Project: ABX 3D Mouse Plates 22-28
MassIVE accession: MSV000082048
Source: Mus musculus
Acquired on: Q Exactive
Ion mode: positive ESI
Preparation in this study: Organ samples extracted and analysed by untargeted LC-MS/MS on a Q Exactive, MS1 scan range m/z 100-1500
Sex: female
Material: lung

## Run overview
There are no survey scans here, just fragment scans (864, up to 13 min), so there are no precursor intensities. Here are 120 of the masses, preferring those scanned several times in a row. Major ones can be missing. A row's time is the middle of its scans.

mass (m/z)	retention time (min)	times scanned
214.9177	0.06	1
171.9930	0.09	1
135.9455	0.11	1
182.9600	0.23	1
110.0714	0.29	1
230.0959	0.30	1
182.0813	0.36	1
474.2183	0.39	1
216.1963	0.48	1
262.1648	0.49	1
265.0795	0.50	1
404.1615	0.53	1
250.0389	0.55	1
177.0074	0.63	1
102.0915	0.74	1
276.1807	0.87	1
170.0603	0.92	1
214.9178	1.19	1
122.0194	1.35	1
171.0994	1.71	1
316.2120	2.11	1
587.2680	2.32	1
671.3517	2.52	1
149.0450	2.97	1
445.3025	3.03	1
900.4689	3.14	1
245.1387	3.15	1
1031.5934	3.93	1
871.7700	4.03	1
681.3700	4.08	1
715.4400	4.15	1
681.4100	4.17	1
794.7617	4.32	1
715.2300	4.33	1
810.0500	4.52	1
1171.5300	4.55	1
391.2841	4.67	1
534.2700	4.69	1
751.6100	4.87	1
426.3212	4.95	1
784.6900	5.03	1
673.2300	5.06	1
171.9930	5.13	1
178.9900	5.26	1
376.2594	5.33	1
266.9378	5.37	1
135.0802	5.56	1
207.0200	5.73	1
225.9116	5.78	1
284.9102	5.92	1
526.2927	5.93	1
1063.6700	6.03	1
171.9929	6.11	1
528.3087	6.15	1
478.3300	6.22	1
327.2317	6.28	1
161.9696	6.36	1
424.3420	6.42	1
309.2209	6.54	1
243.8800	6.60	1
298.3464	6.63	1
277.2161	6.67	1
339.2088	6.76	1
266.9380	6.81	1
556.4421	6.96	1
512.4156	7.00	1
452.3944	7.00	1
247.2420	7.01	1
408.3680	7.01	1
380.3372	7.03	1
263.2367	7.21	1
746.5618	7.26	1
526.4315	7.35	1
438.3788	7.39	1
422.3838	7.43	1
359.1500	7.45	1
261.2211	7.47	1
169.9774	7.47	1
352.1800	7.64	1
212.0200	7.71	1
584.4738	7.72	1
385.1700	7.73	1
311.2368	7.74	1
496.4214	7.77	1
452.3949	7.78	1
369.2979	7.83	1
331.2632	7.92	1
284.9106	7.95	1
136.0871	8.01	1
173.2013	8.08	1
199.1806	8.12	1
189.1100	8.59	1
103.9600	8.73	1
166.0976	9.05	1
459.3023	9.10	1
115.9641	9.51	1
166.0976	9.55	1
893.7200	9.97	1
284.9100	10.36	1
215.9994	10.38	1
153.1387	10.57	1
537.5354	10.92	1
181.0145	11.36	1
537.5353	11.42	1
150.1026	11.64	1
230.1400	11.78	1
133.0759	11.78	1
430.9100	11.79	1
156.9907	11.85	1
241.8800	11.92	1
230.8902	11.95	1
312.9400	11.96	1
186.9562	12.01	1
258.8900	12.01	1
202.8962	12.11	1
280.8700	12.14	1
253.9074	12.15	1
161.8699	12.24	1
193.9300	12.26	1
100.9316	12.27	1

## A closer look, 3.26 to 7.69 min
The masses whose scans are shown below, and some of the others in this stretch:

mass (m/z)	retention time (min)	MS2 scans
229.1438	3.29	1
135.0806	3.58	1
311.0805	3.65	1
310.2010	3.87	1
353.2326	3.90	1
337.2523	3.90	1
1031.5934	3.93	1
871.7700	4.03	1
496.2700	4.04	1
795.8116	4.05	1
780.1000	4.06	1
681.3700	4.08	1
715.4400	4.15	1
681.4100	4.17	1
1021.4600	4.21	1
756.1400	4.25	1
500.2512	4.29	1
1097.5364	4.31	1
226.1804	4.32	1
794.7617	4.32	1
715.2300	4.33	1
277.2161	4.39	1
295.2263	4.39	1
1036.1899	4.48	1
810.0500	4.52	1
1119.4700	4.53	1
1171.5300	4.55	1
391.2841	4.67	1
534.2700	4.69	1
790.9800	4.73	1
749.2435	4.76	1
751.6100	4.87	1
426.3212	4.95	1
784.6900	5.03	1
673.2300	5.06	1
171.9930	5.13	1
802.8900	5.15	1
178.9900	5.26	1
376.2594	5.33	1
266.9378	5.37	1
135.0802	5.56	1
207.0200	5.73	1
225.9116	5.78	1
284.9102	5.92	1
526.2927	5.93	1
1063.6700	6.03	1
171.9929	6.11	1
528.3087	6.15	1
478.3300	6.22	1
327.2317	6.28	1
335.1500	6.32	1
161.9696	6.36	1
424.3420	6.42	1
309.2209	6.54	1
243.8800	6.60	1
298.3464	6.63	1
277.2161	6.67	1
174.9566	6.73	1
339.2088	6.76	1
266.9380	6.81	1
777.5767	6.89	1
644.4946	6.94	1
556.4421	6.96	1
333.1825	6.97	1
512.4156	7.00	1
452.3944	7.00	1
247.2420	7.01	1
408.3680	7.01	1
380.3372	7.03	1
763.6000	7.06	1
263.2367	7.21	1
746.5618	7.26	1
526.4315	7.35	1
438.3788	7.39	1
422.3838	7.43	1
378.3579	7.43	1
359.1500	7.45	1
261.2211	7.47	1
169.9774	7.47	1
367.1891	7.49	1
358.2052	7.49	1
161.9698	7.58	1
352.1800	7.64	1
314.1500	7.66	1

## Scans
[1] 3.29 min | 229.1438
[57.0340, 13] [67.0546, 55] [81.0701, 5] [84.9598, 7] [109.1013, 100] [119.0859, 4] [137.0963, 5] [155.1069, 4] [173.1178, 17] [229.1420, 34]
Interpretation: Likely formula C12H20O4 ([M+H]+, ion C12H21O4+). Confidence 0.98.
Peak assignments: 57.0340: C3H5O+; 67.0546: C5H7+; 81.0701: C6H9+; 109.1013: C8H13+; 137.0963: C9H13O+; 155.1069: C9H15O2+; 173.1178: C9H17O3+; 229.1420: C12H21O4+ precursor

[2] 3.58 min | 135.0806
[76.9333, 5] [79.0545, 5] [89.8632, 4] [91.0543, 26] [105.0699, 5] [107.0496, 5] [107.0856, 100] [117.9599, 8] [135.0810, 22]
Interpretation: Ion formula C9H11O+; adduct and structure open. Confidence 1.00. Class: Benzene and substituted derivatives.
Peak assignments: 79.0545: C6H7+; 91.0543: C7H7+; 105.0699: C8H9+; 107.0496: C7H7O+; 107.0856: C8H11+; 135.0810: C9H11O+ precursor

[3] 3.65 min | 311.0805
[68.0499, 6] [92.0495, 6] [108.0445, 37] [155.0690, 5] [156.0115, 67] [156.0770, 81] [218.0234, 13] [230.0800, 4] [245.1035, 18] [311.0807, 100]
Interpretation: Neutral formula C12H14N4O4S ([M+H]+); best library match Sulfadimethoxine, SMILES COc1cc(NS(=O)(=O)c2ccc(N)cc2)nc(OC)n1. Could also be Sulfadoxine (COc1ncnc(NS(=O)(=O)c2ccc(N)cc2)c1OC). (Benzenoids / Benzene and substituted derivatives).
Peak assignments: 92.0495: C6H6N+; 108.0445: C6H6NO+; 156.0115: C6H6NO2S+; 156.0770: C6H10N3O2+; 218.0234: C6H8N3O4S+; 245.1035: C12H13N4O2+; 311.0807: C12H15N4O4S+ precursor

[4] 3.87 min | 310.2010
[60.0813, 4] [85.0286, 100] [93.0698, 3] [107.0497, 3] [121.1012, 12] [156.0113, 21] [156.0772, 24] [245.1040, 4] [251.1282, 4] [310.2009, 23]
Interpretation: acylcarnitine; CAR 10:3; C17H27NO4; [M+H]+. Double-bond position and branching are not determined.
Peak assignments: 85.0286: C4H5O2+; 121.1012: C9H13+; 251.1282: C14H19O4+; 310.2009: C17H28NO4+ precursor

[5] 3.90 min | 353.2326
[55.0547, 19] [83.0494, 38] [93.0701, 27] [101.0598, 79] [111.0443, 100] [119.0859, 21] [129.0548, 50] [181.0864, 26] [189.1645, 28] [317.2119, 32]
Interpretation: Ion formula C20H33O5+; adduct and structure open. Confidence 1.00.
Peak assignments: 55.0547: C4H7+; 83.0494: C5H7O+; 93.0701: C7H9+; 101.0598: C5H9O2+; 111.0443: C6H7O2+; 119.0859: C9H11+; 129.0548: C6H9O3+; 181.0864: C10H13O3+; 189.1645: C14H21+; 317.2119: C20H29O3+

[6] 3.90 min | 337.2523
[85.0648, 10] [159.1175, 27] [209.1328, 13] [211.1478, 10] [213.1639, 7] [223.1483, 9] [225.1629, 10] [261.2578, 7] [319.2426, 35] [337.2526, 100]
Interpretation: Ion formula C24H33O+; adduct and structure open. Confidence 0.94. Class: Steroids and steroid derivatives.
Peak assignments: 85.0648: C5H9O+; 159.1175: C12H15+; 209.1328: C16H17+; 211.1478: C16H19+; 213.1639: C16H21+; 223.1483: C17H19+; 319.2426: C24H31+; 337.2526: C24H33O+ precursor

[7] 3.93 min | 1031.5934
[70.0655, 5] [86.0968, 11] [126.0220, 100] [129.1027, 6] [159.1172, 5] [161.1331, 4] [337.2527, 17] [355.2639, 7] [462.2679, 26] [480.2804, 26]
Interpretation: Ion formula C52H91N2O14S2+; adduct and structure open. Confidence 0.99. Class: Steroids and steroid derivatives.
Peak assignments: 70.0655: C4H8N+; 86.0968: C5H12N+; 126.0220: C2H8NO3S+; 129.1027: C6H13N2O+; 159.1172: C12H15+; 161.1331: C12H17+; 355.2639: C24H35O2+; 462.2679: C26H40NO4S+

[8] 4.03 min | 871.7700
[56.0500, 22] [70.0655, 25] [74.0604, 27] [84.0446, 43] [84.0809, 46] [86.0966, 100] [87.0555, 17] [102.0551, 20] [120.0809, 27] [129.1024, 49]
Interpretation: Small ions: 129.1024 C6H13N2O+, 120.0809 C8H10N+, 102.0551 C4H8NO2+, 87.0555 C3H7N2O+, 86.0966 C5H12N+, 84.0809 C5H10N+, 84.0446 C4H6NO+, 74.0604 C3H8NO+, 70.0655 C4H8N+, 56.0500 C3H6N+.

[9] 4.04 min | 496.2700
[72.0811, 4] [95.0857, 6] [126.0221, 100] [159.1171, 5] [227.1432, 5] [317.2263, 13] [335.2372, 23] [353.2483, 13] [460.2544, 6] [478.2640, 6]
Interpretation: Likely formula C26H41NO6S ([M+H]+, ion C26H42NO6S+). Confidence 0.84. Class: Steroids and steroid derivatives.
Peak assignments: 72.0811: C4H10N+; 95.0857: C7H11+; 126.0221: C2H8NO3S+; 159.1171: C12H15+; 227.1432: C16H19O+; 317.2263: C24H29+; 335.2372: C24H31O+; 353.2483: C24H33O2+; 478.2640: C26H40NO5S+

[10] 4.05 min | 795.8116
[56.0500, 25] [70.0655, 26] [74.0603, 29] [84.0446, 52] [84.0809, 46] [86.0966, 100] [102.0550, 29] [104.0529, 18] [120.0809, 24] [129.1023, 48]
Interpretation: Small ions: 129.1023 C6H13N2O+, 120.0809 C8H10N+, 102.0550 C4H8NO2+, 86.0966 C5H12N+, 84.0809 C5H10N+, 84.0446 C4H6NO+, 74.0603 C3H8NO+, 70.0655 C4H8N+, 56.0500 C3H6N+.

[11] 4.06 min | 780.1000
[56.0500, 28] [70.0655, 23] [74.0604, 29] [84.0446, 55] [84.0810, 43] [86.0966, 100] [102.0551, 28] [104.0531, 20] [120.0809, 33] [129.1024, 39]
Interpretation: Small ions: 129.1024 C6H13N2O+, 120.0809 C8H10N+, 102.0551 C4H8NO2+, 86.0966 C5H12N+, 84.0810 C5H10N+, 84.0446 C4H6NO+, 74.0604 C3H8NO+, 70.0655 C4H8N+, 56.0500 C3H6N+.

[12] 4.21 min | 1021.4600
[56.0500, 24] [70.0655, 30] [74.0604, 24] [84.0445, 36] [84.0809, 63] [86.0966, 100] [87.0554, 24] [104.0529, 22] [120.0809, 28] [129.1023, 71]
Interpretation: Small ions: 129.1023 C6H13N2O+, 120.0809 C8H10N+, 87.0554 C3H7N2O+, 86.0966 C5H12N+, 84.0809 C5H10N+, 84.0445 C4H6NO+, 74.0604 C3H8NO+, 70.0655 C4H8N+, 56.0500 C3H6N+.

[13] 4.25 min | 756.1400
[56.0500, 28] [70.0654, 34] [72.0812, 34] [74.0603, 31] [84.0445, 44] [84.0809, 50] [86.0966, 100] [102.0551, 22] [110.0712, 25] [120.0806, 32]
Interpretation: Small ions: 120.0806 C8H10N+, 110.0712 C5H8N3+, 102.0551 C4H8NO2+, 86.0966 C5H12N+, 84.0809 C5H10N+, 84.0445 C4H6NO+, 74.0603 C3H8NO+, 72.0812 C4H10N+, 70.0654 C4H8N+, 56.0500 C3H6N+.

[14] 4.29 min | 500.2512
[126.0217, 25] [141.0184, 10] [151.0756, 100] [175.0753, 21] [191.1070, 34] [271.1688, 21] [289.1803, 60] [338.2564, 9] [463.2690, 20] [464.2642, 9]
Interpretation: Likely formula C24H34O10 ([M+NH4]+, ion C24H38NO10+). Confidence 0.94.
Peak assignments: 141.0184: C6H5O4+; 151.0756: C9H11O2+; 175.0753: C11H11O2+; 191.1070: C12H15O2+; 271.1688: C18H23O2+; 289.1803: C18H25O3+

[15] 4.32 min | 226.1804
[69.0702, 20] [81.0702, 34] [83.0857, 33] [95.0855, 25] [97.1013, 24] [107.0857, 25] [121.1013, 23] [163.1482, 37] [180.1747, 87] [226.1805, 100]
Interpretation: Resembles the [M+H-H2O]+ spectrum of FA 13:1;O2 (m/z 227.1642); the precursor differs by +HN -O. 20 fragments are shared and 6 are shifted. Ion formula C13H24NO2+. Most simply O replaced by NH (such as acid to amide), position undetermined. The scaffold is a hypothesis.
Peak assignments: 69.0702: C5H9+; 81.0702: C6H9+; 83.0857: C6H11+; 95.0855: C7H11+; 97.1013: C7H13+; 107.0857: C8H11+; 121.1013: C9H13+; 163.1482: C12H19+; 180.1747: C12H22N+; 226.1805: C13H24NO2+ precursor

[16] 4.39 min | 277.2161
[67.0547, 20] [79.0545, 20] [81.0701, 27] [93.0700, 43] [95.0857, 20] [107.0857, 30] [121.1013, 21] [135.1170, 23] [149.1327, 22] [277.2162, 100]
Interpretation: Ion formula C18H29O2+; adduct and structure open. Confidence 1.00.
Peak assignments: 67.0547: C5H7+; 79.0545: C6H7+; 81.0701: C6H9+; 93.0700: C7H9+; 95.0857: C7H11+; 107.0857: C8H11+; 121.1013: C9H13+; 135.1170: C10H15+; 149.1327: C11H17+; 277.2162: C18H29O2+ precursor

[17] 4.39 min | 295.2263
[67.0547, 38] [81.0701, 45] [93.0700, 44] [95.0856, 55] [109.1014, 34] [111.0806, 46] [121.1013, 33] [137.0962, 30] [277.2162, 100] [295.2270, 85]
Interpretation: Ion formula C18H31O3+; adduct and structure open. Confidence 1.00.
Peak assignments: 67.0547: C5H7+; 81.0701: C6H9+; 93.0700: C7H9+; 95.0856: C7H11+; 109.1014: C8H13+; 111.0806: C7H11O+; 121.1013: C9H13+; 137.0962: C9H13O+; 277.2162: C18H29O2+; 295.2270: C18H31O3+ precursor

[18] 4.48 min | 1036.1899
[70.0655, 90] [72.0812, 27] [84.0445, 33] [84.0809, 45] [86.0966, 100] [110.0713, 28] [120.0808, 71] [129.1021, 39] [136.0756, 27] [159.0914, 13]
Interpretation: Small ions: 159.0914 C10H11N2+, 120.0808 C8H10N+, 110.0713 C5H8N3+, 86.0966 C5H12N+, 84.0809 C5H10N+, 84.0445 C4H6NO+, 72.0812 C4H10N+, 70.0655 C4H8N+.

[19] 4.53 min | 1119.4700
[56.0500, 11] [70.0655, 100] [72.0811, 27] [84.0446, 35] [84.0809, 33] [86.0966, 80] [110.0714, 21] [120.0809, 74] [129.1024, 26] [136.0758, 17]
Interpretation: Small ions: 136.0758 C8H10NO+, 129.1024 C6H13N2O+, 120.0809 C8H10N+, 110.0714 C5H8N3+, 86.0966 C5H12N+, 84.0809 C5H10N+, 84.0446 C4H6NO+, 72.0811 C4H10N+, 70.0655 C4H8N+, 56.0500 C3H6N+.

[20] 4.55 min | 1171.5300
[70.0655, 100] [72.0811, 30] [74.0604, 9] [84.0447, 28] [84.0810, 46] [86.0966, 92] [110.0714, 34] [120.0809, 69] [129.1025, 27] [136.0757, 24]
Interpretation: Small ions: 136.0757 C8H10NO+, 129.1025 C6H13N2O+, 120.0809 C8H10N+, 110.0714 C5H8N3+, 86.0966 C5H12N+, 84.0810 C5H10N+, 84.0447 C4H6NO+, 74.0604 C3H8NO+, 72.0811 C4H10N+, 70.0655 C4H8N+.

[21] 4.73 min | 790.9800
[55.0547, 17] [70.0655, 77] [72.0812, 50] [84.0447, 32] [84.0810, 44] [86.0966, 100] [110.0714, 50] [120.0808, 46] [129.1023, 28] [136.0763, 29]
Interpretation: Small ions: 136.0763 C8H10NO+, 129.1023 C6H13N2O+, 120.0808 C8H10N+, 110.0714 C5H8N3+, 86.0966 C5H12N+, 84.0810 C5H10N+, 84.0447 C4H6NO+, 72.0812 C4H10N+, 70.0655 C4H8N+, 55.0547 C4H7+.

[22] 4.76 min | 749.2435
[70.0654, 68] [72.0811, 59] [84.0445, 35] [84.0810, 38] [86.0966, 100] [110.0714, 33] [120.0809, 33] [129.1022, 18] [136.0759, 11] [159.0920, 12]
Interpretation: Small ions: 159.0920 C10H11N2+, 136.0759 C8H10NO+, 129.1022 C6H13N2O+, 120.0809 C8H10N+, 110.0714 C5H8N3+, 86.0966 C5H12N+, 84.0810 C5H10N+, 84.0445 C4H6NO+, 72.0811 C4H10N+, 70.0654 C4H8N+.

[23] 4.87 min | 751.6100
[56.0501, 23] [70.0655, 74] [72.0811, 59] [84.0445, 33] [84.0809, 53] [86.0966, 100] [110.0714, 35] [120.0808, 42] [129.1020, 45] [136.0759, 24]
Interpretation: Small ions: 136.0759 C8H10NO+, 120.0808 C8H10N+, 110.0714 C5H8N3+, 86.0966 C5H12N+, 84.0809 C5H10N+, 84.0445 C4H6NO+, 72.0811 C4H10N+, 70.0655 C4H8N+, 56.0501 C3H6N+.

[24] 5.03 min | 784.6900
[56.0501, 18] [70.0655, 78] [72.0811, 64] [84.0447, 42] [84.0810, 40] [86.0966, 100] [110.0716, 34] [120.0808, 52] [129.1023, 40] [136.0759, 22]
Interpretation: Small ions: 136.0759 C8H10NO+, 129.1023 C6H13N2O+, 120.0808 C8H10N+, 110.0716 C5H8N3+, 86.0966 C5H12N+, 84.0810 C5H10N+, 84.0447 C4H6NO+, 72.0811 C4H10N+, 70.0655 C4H8N+, 56.0501 C3H6N+.

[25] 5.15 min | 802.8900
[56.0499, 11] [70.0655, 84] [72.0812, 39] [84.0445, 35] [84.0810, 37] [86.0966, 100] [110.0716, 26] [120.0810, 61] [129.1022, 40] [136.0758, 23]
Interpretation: Small ions: 136.0758 C8H10NO+, 129.1022 C6H13N2O+, 120.0810 C8H10N+, 110.0716 C5H8N3+, 86.0966 C5H12N+, 84.0810 C5H10N+, 84.0445 C4H6NO+, 72.0812 C4H10N+, 70.0655 C4H8N+, 56.0499 C3H6N+.

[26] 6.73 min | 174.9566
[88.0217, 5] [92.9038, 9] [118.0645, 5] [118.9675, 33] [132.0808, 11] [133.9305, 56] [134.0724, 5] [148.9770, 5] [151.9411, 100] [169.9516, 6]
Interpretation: Reads as inorganic or metal-containing ion. Confidence 0.80.

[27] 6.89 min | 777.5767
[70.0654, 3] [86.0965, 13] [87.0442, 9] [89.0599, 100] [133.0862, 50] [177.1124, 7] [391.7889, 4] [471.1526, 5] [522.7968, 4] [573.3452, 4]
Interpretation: Small ions: 133.0862 C6H13O3+, 89.0599 C4H9O2+, 87.0442 C4H7O2+, 86.0965 C5H12N+.

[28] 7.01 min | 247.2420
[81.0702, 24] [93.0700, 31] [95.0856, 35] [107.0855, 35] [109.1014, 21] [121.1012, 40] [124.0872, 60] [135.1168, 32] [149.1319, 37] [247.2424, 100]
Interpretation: Ion formula C18H31+; adduct and structure open. Confidence 1.00.
Peak assignments: 81.0702: C6H9+; 93.0700: C7H9+; 95.0856: C7H11+; 107.0855: C8H11+; 109.1014: C8H13+; 121.1012: C9H13+; 135.1168: C10H15+; 149.1319: C11H17+; 247.2424: C18H31+ precursor

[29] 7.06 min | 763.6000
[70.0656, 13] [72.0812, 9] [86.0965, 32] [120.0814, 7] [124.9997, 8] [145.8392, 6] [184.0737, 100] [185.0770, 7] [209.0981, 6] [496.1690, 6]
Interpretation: Small ions: 120.0814 C8H10N+, 86.0965 C5H12N+, 72.0812 C4H10N+, 70.0656 C4H8N+.

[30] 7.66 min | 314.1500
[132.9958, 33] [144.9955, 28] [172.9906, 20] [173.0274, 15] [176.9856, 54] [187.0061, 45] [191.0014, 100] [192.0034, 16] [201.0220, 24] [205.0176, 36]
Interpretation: Probably not a sample metabolite as such: calcium adduct ion, CaC11H27N2O4Na+. Confidence 0.51.

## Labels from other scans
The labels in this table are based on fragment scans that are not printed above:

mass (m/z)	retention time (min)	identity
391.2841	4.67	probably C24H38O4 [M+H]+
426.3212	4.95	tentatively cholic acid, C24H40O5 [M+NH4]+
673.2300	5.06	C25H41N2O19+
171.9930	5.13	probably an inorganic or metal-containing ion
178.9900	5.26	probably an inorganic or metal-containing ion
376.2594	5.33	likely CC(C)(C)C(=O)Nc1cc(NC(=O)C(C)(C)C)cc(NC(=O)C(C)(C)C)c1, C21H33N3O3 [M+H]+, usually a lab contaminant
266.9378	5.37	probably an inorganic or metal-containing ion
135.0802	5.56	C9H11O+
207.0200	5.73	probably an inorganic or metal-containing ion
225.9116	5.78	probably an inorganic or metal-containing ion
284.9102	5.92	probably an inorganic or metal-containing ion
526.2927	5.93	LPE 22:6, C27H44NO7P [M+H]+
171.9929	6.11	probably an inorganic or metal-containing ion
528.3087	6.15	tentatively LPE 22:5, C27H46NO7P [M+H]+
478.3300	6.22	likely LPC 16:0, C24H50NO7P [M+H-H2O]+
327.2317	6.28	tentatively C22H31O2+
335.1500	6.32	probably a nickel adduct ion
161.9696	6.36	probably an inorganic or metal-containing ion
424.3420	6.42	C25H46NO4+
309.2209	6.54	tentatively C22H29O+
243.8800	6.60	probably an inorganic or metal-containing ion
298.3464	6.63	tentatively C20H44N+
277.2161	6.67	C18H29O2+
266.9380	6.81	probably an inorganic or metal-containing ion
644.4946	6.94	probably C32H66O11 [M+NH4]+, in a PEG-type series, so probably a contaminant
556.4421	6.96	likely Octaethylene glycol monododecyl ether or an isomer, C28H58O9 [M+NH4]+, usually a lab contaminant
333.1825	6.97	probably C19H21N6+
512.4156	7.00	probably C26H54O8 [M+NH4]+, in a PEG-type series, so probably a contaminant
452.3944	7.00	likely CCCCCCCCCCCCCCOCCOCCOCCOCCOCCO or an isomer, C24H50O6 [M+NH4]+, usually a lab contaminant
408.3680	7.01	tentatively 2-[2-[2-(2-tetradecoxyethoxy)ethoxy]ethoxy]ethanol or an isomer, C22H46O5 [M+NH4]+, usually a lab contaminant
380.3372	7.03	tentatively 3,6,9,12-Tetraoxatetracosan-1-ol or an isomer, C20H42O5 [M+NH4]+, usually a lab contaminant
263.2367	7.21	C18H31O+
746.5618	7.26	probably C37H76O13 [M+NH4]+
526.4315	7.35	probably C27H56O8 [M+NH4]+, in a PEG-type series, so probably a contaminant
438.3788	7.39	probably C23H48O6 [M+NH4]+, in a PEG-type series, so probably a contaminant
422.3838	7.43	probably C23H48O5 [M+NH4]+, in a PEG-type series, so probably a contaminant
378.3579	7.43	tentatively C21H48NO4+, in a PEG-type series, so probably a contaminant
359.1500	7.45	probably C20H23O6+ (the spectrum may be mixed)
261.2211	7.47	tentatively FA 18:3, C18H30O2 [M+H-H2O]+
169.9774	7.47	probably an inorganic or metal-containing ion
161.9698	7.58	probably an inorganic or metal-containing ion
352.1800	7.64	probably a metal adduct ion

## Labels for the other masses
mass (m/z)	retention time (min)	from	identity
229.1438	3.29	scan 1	probably C12H20O4 [M+H]+
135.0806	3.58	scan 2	C9H11O+
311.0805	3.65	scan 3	putatively Sulfadimethoxine or an isomer, C12H14N4O4S [M+H]+, often an added standard
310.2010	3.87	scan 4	CAR 10:3, C17H27NO4 [M+H]+
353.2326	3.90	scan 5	C20H33O5+
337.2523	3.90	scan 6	C24H33O+
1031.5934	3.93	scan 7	C52H91N2O14S2+
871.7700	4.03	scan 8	unassigned
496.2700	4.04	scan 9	probably C26H41NO6S [M+H]+
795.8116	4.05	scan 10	unassigned
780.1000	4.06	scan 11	unassigned
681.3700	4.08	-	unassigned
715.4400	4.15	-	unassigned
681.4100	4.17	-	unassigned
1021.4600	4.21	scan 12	unassigned
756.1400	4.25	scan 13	unassigned
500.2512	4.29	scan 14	probably C24H34O10 [M+NH4]+
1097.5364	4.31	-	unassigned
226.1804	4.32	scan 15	C13H24NO2+
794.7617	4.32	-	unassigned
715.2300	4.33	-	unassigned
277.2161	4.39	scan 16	C18H29O2+
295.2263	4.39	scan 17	C18H31O3+
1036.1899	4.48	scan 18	unassigned
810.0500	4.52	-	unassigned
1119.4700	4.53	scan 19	unassigned
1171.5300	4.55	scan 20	unassigned
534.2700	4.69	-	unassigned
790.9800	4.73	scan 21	unassigned
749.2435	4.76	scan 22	unassigned
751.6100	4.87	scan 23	unassigned
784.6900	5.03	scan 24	unassigned
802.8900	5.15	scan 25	unassigned
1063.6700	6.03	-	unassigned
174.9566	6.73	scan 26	probably an inorganic or metal-containing ion
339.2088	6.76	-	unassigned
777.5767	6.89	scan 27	unassigned
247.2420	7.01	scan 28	C18H31+
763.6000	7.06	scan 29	unassigned
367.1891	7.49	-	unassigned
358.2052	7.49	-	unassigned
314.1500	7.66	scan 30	probably a calcium adduct ion